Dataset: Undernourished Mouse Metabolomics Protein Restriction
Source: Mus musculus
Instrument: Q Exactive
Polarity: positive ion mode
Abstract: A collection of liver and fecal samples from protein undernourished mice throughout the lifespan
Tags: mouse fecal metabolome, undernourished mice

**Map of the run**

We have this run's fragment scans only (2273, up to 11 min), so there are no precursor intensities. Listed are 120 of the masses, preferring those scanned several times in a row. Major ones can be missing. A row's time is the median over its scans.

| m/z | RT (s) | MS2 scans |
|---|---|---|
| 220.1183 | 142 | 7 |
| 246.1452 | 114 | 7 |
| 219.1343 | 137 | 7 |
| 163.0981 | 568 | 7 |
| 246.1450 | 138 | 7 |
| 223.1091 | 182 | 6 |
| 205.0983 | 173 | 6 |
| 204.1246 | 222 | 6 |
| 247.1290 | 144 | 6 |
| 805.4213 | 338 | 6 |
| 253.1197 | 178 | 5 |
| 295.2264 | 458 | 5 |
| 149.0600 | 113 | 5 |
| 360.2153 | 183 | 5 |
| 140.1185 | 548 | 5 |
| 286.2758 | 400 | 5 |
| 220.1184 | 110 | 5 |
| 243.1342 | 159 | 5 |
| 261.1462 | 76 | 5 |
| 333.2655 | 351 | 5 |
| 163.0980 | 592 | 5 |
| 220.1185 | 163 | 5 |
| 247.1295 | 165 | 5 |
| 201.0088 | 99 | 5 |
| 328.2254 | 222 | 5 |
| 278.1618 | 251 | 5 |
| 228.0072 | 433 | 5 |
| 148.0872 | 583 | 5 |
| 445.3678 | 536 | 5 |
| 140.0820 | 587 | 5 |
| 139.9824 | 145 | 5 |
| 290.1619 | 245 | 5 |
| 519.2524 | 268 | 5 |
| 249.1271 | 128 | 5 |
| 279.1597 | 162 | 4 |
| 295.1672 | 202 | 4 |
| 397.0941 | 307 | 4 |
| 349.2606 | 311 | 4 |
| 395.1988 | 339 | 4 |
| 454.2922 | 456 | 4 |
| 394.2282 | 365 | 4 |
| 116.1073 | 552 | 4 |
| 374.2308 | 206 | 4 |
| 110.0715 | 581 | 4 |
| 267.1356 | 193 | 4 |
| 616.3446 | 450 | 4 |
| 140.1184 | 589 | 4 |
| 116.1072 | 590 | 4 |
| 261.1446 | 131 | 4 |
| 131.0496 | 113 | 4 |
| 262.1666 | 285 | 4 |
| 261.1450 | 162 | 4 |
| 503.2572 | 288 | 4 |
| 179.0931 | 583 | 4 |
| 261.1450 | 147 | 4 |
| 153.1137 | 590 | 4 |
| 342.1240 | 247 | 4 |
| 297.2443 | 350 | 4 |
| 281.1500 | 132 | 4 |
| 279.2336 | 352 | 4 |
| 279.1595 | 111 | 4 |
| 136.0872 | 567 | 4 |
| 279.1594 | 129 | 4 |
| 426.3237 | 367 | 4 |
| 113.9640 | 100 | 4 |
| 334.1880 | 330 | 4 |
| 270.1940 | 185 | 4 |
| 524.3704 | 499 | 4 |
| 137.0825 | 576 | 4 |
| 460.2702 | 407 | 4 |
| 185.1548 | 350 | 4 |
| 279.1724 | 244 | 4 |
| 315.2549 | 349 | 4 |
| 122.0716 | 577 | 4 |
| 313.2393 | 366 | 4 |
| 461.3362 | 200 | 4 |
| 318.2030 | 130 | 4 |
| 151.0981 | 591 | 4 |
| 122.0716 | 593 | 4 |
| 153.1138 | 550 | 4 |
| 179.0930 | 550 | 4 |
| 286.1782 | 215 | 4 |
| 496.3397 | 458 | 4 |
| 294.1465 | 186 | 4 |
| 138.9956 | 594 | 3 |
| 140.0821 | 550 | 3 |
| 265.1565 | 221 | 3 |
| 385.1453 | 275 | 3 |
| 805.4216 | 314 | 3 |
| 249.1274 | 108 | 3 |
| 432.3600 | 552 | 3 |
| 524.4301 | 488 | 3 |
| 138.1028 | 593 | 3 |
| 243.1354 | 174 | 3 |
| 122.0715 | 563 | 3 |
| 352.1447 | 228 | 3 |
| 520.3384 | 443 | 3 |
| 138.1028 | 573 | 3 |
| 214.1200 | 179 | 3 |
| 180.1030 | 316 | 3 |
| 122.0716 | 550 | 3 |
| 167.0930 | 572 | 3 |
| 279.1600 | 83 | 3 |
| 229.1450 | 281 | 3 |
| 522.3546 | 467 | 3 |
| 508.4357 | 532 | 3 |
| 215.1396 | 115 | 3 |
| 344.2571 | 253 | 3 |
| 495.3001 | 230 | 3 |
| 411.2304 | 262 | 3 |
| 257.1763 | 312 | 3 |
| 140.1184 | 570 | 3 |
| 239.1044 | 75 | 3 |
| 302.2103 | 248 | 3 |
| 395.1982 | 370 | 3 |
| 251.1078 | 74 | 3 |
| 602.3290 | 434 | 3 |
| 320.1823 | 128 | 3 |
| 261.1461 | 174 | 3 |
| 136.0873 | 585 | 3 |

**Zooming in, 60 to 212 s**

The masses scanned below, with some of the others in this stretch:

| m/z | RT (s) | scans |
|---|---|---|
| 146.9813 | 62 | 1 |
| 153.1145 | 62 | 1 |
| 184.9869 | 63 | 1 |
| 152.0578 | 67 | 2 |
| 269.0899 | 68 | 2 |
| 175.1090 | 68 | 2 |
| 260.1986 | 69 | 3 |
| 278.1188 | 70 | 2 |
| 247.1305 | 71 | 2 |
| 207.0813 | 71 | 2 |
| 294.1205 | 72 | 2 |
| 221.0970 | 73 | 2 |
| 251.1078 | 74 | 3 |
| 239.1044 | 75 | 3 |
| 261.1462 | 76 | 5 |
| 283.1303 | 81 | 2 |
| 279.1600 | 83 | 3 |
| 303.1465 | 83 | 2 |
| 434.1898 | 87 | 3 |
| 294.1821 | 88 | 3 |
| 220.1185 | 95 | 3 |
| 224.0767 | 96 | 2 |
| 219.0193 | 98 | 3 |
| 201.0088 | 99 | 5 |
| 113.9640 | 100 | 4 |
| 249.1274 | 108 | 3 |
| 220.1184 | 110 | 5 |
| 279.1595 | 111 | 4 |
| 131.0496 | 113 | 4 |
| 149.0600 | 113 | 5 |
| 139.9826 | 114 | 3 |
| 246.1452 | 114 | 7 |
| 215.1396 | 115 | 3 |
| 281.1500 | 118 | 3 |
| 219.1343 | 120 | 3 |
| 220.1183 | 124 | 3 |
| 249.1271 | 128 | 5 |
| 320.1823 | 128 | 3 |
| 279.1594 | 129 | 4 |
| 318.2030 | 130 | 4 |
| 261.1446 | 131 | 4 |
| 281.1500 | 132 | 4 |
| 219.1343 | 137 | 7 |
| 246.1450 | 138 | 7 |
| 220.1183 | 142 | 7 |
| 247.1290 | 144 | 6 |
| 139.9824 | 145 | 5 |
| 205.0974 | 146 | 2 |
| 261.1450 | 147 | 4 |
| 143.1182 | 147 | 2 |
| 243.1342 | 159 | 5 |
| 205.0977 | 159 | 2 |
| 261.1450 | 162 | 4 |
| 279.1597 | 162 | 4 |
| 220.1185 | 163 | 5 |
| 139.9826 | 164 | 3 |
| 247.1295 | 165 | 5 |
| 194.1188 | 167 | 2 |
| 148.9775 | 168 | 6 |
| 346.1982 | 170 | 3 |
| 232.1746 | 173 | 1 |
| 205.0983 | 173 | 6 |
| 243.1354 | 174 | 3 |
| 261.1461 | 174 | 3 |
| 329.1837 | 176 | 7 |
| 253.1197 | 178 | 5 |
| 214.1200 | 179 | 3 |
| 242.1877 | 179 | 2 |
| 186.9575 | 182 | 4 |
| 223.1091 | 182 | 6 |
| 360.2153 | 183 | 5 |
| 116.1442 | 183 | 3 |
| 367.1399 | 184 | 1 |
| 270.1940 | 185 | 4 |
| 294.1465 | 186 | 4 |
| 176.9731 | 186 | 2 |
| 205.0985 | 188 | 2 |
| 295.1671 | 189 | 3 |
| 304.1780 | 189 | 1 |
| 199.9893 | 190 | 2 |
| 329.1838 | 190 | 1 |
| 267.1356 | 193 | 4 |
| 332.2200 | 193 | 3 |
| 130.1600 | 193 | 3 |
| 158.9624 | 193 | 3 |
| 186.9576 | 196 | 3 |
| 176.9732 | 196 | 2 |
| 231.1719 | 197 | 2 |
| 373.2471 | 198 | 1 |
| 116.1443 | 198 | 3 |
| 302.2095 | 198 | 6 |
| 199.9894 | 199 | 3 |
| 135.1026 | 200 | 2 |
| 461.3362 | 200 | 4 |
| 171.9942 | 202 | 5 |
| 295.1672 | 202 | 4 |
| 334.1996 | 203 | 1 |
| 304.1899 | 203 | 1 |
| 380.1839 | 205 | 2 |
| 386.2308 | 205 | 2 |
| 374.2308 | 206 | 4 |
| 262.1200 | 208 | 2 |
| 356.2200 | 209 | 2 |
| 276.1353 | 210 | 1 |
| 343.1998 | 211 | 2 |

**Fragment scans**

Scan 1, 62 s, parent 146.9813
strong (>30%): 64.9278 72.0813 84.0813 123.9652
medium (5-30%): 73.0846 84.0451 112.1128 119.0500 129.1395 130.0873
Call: Likely inorganic or metal-containing ion. This scan alone may not settle the call. (p = 0.76)

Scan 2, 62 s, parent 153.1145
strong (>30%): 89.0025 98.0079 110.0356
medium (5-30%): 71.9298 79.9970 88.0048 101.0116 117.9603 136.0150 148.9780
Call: Ion formula C7H13N4+; adduct and structure open. This scan alone may not settle the call. Some main peaks are unassigned, so the spectrum may be mixed.

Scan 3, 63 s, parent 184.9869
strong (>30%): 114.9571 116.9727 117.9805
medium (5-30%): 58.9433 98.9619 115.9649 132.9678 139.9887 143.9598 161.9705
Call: Likely inorganic or metal-containing ion. (p = 0.80)

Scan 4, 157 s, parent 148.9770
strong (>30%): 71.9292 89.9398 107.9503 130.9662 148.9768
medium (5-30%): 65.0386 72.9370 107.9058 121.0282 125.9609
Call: Likely inorganic or metal-containing ion. (p = 0.80)

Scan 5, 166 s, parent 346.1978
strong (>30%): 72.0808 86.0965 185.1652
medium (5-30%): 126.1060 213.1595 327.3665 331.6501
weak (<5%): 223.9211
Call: [M+H]+ of C15H27N3O6; a weak lead is Leu-Asp-Val, CC(C)CC(N)C(=O)NC(CC(=O)O)C(=O)NC(C(=O)O)C(C)C or something close to it. (p = 0.51) Class: Polypeptides.

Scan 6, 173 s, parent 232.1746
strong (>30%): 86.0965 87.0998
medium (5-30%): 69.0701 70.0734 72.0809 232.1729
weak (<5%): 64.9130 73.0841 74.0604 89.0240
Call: [M+H]+ of C11H22N2O3; a weak lead is H-Ile-Val-OH, CCC(C)C(N)C(=O)NC(C(=O)O)C(C)C or something close to it. (p = 0.54) Class: Carboxylic acids and derivatives. The selected precursor is its M+1 isotope peak.

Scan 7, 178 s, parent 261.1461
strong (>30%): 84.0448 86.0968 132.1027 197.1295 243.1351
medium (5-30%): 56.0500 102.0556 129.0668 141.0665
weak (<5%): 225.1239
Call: [M+H]+ of C11H20N2O5; a weak lead is Glu-Leu, CC(C)CC(NC(=O)C(N)CCC(=O)O)C(=O)O or something close to it. (p = 0.52). Class: Carboxylic acids and derivatives.
Chance of each structure for C11H20N2O5 [M+H]+: Glu-Leu, CC(C)CC(NC(=O)C(N)CCC(=O)O)C(=O)O, p=41% | other, p=59%

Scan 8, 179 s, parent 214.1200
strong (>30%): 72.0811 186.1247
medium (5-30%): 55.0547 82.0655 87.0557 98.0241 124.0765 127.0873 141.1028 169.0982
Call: Ion formula C9H16N3O3+; adduct and structure open. (p = 0.97). Class: Carboxylic acids and derivatives.
Chance of each structure: Asn-Val, CC(C)C(NC(=O)C(N)CC(N)=O)C(=O)O as [M+H-H2O]+, p=22% | 2-[(2S,5S)-3,6-dioxo-5-propan-2-ylpiperazin-2-yl]acetamide, CC(C)C1NC(=O)C(CC(N)=O)NC1=O as [M+H]+ (in silico), p=13% | other, p=65%

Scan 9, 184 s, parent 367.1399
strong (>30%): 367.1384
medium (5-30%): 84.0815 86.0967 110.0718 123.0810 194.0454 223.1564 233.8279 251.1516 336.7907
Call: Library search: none. Formula: undetermined. Low-mass fragments fit 86.0967 C5H12N+, 84.0815 C5H10N+. Possible markers: 86.0967 (leucine or isoleucine immonium), 84.0815 (lysine or pipecolate immonium).

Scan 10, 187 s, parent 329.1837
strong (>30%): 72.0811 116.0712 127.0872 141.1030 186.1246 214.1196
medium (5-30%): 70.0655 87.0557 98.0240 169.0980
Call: [M+H]+ of C14H24N4O5; a weak lead is Asn-Val-Pro, CC(C)C(NC(=O)C(N)CC(N)=O)C(=O)N1CCCC1C(=O)O or something close to it. (p = 0.62) Class: Carboxylic acids and derivatives.

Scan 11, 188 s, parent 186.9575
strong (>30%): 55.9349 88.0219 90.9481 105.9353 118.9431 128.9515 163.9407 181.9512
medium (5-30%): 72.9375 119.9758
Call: Likely inorganic or metal-containing ion. (p = 0.80)

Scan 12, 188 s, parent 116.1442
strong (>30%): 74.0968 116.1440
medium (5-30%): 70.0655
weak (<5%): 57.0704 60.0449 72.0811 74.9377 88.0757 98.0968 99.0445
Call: Ion C7H18N+, likely [M+H]+ of C7H17N; structure open. (p = 0.88). Class: Organonitrogen compounds.
Chance of each structure for C7H17N [M+H]+: Butylisopropylamine, CCCCNC(C)C, p=17% | methanidyl(dipropyl)azanium, [CH2-][NH+](CCC)CCC, p=3% | other, p=80%

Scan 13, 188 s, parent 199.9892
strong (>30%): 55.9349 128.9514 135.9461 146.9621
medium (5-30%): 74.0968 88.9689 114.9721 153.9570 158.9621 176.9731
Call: Likely inorganic or metal-containing ion. (p = 0.80)

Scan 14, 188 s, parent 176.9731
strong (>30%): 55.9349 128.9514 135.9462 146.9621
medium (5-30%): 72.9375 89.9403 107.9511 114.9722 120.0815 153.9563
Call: Likely inorganic or metal-containing ion. (p = 0.80)

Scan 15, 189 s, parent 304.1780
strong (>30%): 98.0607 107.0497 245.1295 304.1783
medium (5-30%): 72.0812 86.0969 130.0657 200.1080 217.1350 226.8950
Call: [M+H]+ of C15H21N5O2; probably N=C(N)NCCCC1NC(=O)C(Cc2ccccc2)NC1=O or a near isomer. (p = 0.72) Class: Carboxylic acids and derivatives.

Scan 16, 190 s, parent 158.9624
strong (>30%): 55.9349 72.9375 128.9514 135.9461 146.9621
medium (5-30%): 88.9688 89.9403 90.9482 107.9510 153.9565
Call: Likely salt cluster ion. (p = 0.80)

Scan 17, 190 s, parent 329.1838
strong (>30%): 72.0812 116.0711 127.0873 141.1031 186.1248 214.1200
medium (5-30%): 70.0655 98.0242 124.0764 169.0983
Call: [M+H]+ of C14H24N4O5; a weak lead is Asn-Val-Pro, CC(C)C(NC(=O)C(N)CC(N)=O)C(=O)N1CCCC1C(=O)O or something close to it. (p = 0.62) Class: Carboxylic acids and derivatives.

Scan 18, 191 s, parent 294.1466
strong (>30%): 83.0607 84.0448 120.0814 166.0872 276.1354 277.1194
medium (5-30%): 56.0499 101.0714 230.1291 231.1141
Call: [M+H]+ of C14H19N3O4; a weak lead is Gln-Phe, NC(=O)CCC(N)C(=O)NC(Cc1ccccc1)C(=O)O or something close to it. (p = 0.70) Class: Carboxylic acids and derivatives.

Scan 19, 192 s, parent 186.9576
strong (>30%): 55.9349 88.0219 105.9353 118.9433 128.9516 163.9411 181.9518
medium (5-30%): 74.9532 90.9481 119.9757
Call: Likely inorganic or metal-containing ion. (p = 0.80)

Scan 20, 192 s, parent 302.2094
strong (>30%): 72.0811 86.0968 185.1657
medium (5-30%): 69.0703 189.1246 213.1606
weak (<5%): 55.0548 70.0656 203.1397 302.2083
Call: [M+H]+ of C14H27N3O4; a weak lead is Ile-Val-Ala, CCC(C)C(N)C(=O)NC(C(=O)NC(C)C(=O)O)C(C)C or something close to it. (p = 0.51). Class: Polypeptides.
Chance of each structure for C14H27N3O4 [M+H]+: Ile-Val-Ala, CCC(C)C(N)C(=O)NC(C(=O)NC(C)C(=O)O)C(C)C, p=24% | Val-Ile-Ala, CCC(C)C(NC(=O)C(N)C(C)C)C(=O)NC(C)C(=O)O, p=4% | Leu-Val-Ala, CC(C)CC(N)C(=O)NC(C(=O)NC(C)C(=O)O)C(C)C, p=3% | other, p=69%

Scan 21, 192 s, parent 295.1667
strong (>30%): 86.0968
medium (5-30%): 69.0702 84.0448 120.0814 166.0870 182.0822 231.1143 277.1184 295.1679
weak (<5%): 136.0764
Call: [M+H]+ of C15H22N2O4; a weak lead is H-Leu-Tyr-OH, CC(C)CC(N)C(=O)NC(Cc1ccc(O)cc1)C(=O)O or something close to it. (p = 0.56) Class: Carboxylic acids and derivatives.

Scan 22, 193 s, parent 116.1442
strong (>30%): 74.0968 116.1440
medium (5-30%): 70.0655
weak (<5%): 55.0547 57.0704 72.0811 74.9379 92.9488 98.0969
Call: Ion C7H18N+, likely [M+H]+ of C7H17N; structure open. (p = 0.88). Class: Organonitrogen compounds.
Chance of each structure for C7H17N [M+H]+: Butylisopropylamine, CCCCNC(C)C, p=17% | methanidyl(dipropyl)azanium, [CH2-][NH+](CCC)CCC, p=3% | other, p=80%

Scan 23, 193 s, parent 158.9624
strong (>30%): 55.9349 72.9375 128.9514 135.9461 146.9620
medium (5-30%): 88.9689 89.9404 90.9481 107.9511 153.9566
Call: Likely salt cluster ion. (p = 0.80)

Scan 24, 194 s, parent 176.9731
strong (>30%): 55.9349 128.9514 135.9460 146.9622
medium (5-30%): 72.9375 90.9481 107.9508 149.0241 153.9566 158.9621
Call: Likely inorganic or metal-containing ion. (p = 0.80)

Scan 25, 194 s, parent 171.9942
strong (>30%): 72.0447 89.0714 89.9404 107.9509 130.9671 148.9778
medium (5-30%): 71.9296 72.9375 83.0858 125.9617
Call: Likely inorganic or metal-containing ion. (p = 0.80)

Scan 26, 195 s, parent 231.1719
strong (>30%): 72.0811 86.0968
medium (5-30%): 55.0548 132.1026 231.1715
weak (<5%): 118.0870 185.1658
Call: ValylIsoleucine, C11H22N2O3, [M+H]+, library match (level 2). SMILES CCC(C)C(NC(=O)C(N)C(C)C)C(=O)O A positional isomer or stereoisomer could give the same spectrum. Belongs to Organic acids and derivatives / Carboxylic acids and derivatives.

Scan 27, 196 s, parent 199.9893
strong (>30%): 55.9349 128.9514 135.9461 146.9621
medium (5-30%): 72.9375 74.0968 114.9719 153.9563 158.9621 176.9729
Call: Likely inorganic or metal-containing ion. (p = 0.80)

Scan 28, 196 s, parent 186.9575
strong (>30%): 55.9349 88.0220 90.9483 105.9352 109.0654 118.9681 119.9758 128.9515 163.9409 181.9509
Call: Likely inorganic or metal-containing ion. (p = 0.80)

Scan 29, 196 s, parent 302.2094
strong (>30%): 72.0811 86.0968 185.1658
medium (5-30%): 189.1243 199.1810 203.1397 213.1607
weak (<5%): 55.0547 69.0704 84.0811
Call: [M+H]+ of C14H27N3O4; a weak lead is Ile-Val-Ala, CCC(C)C(N)C(=O)NC(C(=O)NC(C)C(=O)O)C(C)C or something close to it. (p = 0.51). Class: Polypeptides.
Chance of each structure for C14H27N3O4 [M+H]+: Ile-Val-Ala, CCC(C)C(N)C(=O)NC(C(=O)NC(C)C(=O)O)C(C)C, p=24% | Val-Ile-Ala, CCC(C)C(NC(=O)C(N)C(C)C)C(=O)NC(C)C(=O)O, p=4% | Leu-Val-Ala, CC(C)CC(N)C(=O)NC(C(=O)NC(C)C(=O)O)C(C)C, p=3% | other, p=69%

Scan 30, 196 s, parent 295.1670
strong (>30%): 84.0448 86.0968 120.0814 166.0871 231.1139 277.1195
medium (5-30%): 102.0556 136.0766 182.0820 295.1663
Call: [M+H]+ of C15H22N2O4; a weak lead is H-Leu-Tyr-OH, CC(C)CC(N)C(=O)NC(Cc1ccc(O)cc1)C(=O)O or something close to it. (p = 0.54) Class: Carboxylic acids and derivatives.

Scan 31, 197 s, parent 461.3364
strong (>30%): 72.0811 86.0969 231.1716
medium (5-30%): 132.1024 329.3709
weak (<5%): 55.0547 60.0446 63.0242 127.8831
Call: Appears at about the same time as scan 26, and the two masses fit one molecule, C11H22N2O3, as [M+H]+ there and [2M+H]+ here. So this ion is probably C22H45N4O6+.

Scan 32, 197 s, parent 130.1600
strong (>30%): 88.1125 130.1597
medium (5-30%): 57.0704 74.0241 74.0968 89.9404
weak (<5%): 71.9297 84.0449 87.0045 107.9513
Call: Ion formula C8H20N+; adduct and structure open. (p = 0.98) Class: Organonitrogen compounds. This scan alone may not settle the call.

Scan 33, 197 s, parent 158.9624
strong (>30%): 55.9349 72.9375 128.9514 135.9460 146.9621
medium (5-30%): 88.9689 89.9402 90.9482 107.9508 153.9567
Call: Likely salt cluster ion. (p = 0.80)

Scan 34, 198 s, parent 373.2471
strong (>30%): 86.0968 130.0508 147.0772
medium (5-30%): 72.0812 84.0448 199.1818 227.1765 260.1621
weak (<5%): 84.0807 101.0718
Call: Ion C17H33N4O5+, likely [M+H]+ of C17H32N4O5; structure open. (p = 0.99). Class: Polypeptides.
Chance of each structure for C17H32N4O5 [M+H]+: Leu-Leu-Gln, CC(C)CC(N)C(=O)NC(CC(C)C)C(=O)NC(CCC(N)=O)C(=O)O, p=12% | Ile-Ile-Gln, CCC(C)C(N)C(=O)NC(C(=O)NC(CCC(N)=O)C(=O)O)C(C)CC, p=9% | Leu-Ile-Gln, CCC(C)C(NC(=O)C(N)CC(C)C)C(=O)NC(CCC(N)=O)C(=O)O, p=8% | Ile-Leu-Gln, CCC(C)C(N)C(=O)NC(CC(C)C)C(=O)NC(CCC(N)=O)C(=O)O, p=7% | other, p=64%

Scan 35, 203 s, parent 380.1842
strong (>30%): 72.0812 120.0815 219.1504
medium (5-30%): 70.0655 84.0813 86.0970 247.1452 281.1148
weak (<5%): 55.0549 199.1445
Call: [M+H]+ of C18H25N3O6; a weak lead is Val-Phe-Asp, CC(C)C(N)C(=O)NC(Cc1ccccc1)C(=O)NC(CC(=O)O)C(=O)O or something close to it. (p = 0.63) Class: Polypeptides.

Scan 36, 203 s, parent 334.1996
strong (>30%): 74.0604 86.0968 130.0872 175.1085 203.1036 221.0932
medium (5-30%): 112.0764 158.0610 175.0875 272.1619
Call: Ion C14H28N3O6+, likely [M+H]+ of C14H27N3O6; structure open. This scan alone may not settle the call. (p = 0.92)

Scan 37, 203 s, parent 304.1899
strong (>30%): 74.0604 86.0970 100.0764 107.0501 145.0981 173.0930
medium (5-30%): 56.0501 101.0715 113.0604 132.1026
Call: Ion formula probably C18H26NO3+. (p = 0.74)

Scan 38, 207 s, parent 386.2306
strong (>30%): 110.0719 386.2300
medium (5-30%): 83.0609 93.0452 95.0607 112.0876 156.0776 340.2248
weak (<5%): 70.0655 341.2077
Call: Ion formula probably C18H32N3O6+. (p = 0.89) Class: Carboxylic acids and derivatives.

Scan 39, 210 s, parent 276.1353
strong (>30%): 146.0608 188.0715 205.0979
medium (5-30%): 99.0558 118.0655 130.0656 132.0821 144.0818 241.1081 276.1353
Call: Ion C14H18N3O3+, likely [M+H]+ of C14H17N3O3; structure open. (p = 0.75).
Chance of each structure for C14H17N3O3 [M+H]+: Alanyl-tryptophan, CC(N)C(=O)NC(Cc1c[nH]c2ccccc12)C(=O)O, p=19% | other, p=81%

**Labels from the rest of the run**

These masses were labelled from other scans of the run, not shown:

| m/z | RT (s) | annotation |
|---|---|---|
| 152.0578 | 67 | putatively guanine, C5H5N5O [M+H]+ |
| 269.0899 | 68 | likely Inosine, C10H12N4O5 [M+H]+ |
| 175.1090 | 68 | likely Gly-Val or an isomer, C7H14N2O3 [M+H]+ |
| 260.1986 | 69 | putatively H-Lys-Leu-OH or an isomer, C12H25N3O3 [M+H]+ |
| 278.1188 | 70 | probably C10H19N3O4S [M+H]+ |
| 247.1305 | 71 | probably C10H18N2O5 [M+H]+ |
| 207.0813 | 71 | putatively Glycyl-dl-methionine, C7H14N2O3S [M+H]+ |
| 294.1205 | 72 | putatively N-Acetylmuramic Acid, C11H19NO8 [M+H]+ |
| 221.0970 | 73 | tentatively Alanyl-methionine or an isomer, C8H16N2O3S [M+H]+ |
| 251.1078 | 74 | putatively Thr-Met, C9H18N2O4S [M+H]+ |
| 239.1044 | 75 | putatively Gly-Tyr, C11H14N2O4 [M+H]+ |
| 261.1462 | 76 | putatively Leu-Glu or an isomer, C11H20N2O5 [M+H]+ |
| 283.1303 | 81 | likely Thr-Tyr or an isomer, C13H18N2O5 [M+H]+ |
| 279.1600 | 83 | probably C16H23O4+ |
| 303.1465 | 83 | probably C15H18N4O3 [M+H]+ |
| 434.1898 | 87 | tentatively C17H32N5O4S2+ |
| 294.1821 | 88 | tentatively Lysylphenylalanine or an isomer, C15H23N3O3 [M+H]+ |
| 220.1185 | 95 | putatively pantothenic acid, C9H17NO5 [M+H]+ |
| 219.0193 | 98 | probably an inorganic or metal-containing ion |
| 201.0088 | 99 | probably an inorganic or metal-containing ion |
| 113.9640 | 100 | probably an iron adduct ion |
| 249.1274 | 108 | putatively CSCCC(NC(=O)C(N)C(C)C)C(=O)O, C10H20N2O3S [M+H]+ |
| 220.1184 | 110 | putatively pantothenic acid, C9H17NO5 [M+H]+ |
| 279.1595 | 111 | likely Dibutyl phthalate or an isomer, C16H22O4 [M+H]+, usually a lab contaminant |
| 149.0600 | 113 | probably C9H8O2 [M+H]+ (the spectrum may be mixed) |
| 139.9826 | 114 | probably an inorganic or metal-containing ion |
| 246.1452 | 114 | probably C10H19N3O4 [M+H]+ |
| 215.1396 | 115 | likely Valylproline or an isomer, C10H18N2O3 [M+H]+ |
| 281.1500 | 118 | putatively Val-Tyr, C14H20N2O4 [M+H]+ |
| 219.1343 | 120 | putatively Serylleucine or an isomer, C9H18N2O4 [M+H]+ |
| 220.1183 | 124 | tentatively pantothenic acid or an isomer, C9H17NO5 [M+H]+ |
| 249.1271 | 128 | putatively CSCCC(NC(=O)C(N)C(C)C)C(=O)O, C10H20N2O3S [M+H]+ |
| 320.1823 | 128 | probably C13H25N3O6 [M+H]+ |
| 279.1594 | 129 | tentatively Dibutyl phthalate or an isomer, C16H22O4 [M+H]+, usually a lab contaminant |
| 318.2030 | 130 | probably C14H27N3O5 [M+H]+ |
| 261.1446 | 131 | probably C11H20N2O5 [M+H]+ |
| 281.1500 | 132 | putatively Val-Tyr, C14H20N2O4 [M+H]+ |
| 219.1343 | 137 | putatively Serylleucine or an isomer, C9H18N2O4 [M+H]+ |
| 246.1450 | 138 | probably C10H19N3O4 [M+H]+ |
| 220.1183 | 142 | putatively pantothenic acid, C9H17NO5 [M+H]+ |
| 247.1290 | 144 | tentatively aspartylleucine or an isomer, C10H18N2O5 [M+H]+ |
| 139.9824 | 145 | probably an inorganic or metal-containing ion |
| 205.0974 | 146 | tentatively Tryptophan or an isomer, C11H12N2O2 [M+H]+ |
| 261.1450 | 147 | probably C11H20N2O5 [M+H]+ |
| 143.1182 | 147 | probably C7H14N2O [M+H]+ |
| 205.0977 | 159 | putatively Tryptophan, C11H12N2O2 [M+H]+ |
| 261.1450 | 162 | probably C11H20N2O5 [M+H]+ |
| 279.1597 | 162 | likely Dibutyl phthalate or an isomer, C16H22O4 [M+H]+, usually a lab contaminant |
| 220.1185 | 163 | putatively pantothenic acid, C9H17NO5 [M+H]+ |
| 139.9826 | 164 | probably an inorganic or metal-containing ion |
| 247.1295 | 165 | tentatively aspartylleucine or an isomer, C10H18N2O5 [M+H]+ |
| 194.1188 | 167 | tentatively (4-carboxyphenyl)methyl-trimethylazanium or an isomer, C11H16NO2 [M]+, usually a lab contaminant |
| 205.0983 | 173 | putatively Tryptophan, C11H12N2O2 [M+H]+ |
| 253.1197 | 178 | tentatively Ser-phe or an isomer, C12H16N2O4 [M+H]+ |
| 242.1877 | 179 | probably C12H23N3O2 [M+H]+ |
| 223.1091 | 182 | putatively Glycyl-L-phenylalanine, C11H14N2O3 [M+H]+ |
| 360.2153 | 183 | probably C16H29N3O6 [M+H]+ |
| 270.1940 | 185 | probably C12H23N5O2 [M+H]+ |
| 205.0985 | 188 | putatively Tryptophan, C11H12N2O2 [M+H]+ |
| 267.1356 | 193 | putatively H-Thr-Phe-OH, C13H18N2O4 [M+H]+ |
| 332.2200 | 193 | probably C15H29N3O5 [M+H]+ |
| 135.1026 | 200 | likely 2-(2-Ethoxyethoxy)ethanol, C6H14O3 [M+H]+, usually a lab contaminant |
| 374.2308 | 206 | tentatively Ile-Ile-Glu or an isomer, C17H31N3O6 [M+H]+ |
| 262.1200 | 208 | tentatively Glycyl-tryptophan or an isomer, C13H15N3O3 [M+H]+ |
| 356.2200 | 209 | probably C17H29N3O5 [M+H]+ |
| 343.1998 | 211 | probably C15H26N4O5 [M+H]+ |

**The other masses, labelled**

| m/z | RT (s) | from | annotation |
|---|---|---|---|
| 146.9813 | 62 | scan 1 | probably an inorganic or metal-containing ion |
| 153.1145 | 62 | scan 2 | probably C7H13N4+ (the spectrum may be mixed) |
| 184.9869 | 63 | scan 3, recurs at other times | probably an inorganic or metal-containing ion (perhaps background, or a peak's tail) |
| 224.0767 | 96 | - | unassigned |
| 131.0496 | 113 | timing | probably [M+H-H2O]+ of the molecule that gives 149.0600 (C9H8O2) |
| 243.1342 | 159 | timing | probably [M+H-H2O]+ of the molecule that gives 261.1450 (C11H20N2O5) |
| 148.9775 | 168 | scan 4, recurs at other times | probably an inorganic or metal-containing ion (perhaps background, or a peak's tail) |
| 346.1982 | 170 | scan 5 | tentatively Leu-Asp-Val or an isomer, C15H27N3O6 [M+H]+ |
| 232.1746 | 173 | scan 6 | perhaps an isotope peak of C11H23N2O3+ |
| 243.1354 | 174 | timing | probably [M+H-H2O]+ of the molecule that gives 261.1461 (tentatively Glu-Leu or an isomer) |
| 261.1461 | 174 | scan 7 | tentatively Glu-Leu or an isomer, C11H20N2O5 [M+H]+ |
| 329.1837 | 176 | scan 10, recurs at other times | tentatively Asn-Val-Pro or an isomer, C14H24N4O5 [M+H]+ (perhaps background, or a peak's tail) |
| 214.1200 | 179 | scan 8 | C9H16N3O3+ |
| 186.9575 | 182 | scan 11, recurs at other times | probably an inorganic or metal-containing ion (perhaps background, or a peak's tail) |
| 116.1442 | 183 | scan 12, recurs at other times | probably C7H17N [M+H]+ (perhaps background, or a peak's tail) |
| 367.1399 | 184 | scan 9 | unassigned |
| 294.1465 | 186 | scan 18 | tentatively Gln-Phe or an isomer, C14H19N3O4 [M+H]+ |
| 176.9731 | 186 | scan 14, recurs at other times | probably an inorganic or metal-containing ion (perhaps background, or a peak's tail) |
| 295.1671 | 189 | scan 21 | tentatively H-Leu-Tyr-OH or an isomer, C15H22N2O4 [M+H]+ |
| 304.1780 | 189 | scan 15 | likely N=C(N)NCCCC1NC(=O)C(Cc2ccccc2)NC1=O or an isomer, C15H21N5O2 [M+H]+ |
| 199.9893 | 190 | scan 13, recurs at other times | probably an inorganic or metal-containing ion (perhaps background, or a peak's tail) |
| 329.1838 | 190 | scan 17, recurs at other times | tentatively Asn-Val-Pro or an isomer, C14H24N4O5 [M+H]+ (perhaps background, or a peak's tail) |
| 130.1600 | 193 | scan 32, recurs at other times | probably C8H20N+ (perhaps background, or a peak's tail) |
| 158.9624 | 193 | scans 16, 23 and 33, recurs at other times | probably a salt cluster ion (perhaps background, or a peak's tail) |
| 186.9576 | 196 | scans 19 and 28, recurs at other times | probably an inorganic or metal-containing ion (perhaps background, or a peak's tail) |
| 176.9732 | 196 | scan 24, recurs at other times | probably an inorganic or metal-containing ion (perhaps background, or a peak's tail) |
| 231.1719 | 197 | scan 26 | putatively ValylIsoleucine or an isomer, C11H22N2O3 [M+H]+ |
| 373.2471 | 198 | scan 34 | probably C17H32N4O5 [M+H]+ |
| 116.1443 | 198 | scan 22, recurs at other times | probably C7H17N [M+H]+ (perhaps background, or a peak's tail) |
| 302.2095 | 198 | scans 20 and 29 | tentatively Ile-Val-Ala or an isomer, C14H27N3O4 [M+H]+ |
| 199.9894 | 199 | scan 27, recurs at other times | probably an inorganic or metal-containing ion (perhaps background, or a peak's tail) |
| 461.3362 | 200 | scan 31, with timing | probably [2M+H]+ of the molecule that gives 231.1719 (putatively ValylIsoleucine or an isomer) |
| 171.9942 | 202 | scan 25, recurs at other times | probably an inorganic or metal-containing ion (perhaps background, or a peak's tail) |
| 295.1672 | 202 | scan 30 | tentatively H-Leu-Tyr-OH or an isomer, C15H22N2O4 [M+H]+ |
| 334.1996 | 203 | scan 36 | probably C14H27N3O6 [M+H]+ |
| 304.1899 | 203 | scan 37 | tentatively C18H26NO3+ |
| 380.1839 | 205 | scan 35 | tentatively Val-Phe-Asp or an isomer, C18H25N3O6 [M+H]+ |
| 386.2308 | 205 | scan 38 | tentatively C18H32N3O6+ |
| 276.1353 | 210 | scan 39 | probably C14H17N3O3 [M+H]+ |

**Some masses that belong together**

- At 113 s, 2 masses probably come from one molecule, C9H8O2: 149.0600 [M+H]+ and 131.0496 [M+H-H2O]+.
- At 162 s, 2 masses probably come from one molecule, C11H20N2O5: 261.1450 [M+H]+ and 243.1342 [M+H-H2O]+.
- At 174 s, 2 masses probably come from one molecule, tentatively Glu-Leu or an isomer (C11H20N2O5): 261.1461 [M+H]+ and 243.1354 [M+H-H2O]+.
- At 197 s, 2 masses probably come from one molecule, putatively ValylIsoleucine or an isomer (C11H22N2O3): 231.1719 [M+H]+ and 461.3362 [2M+H]+.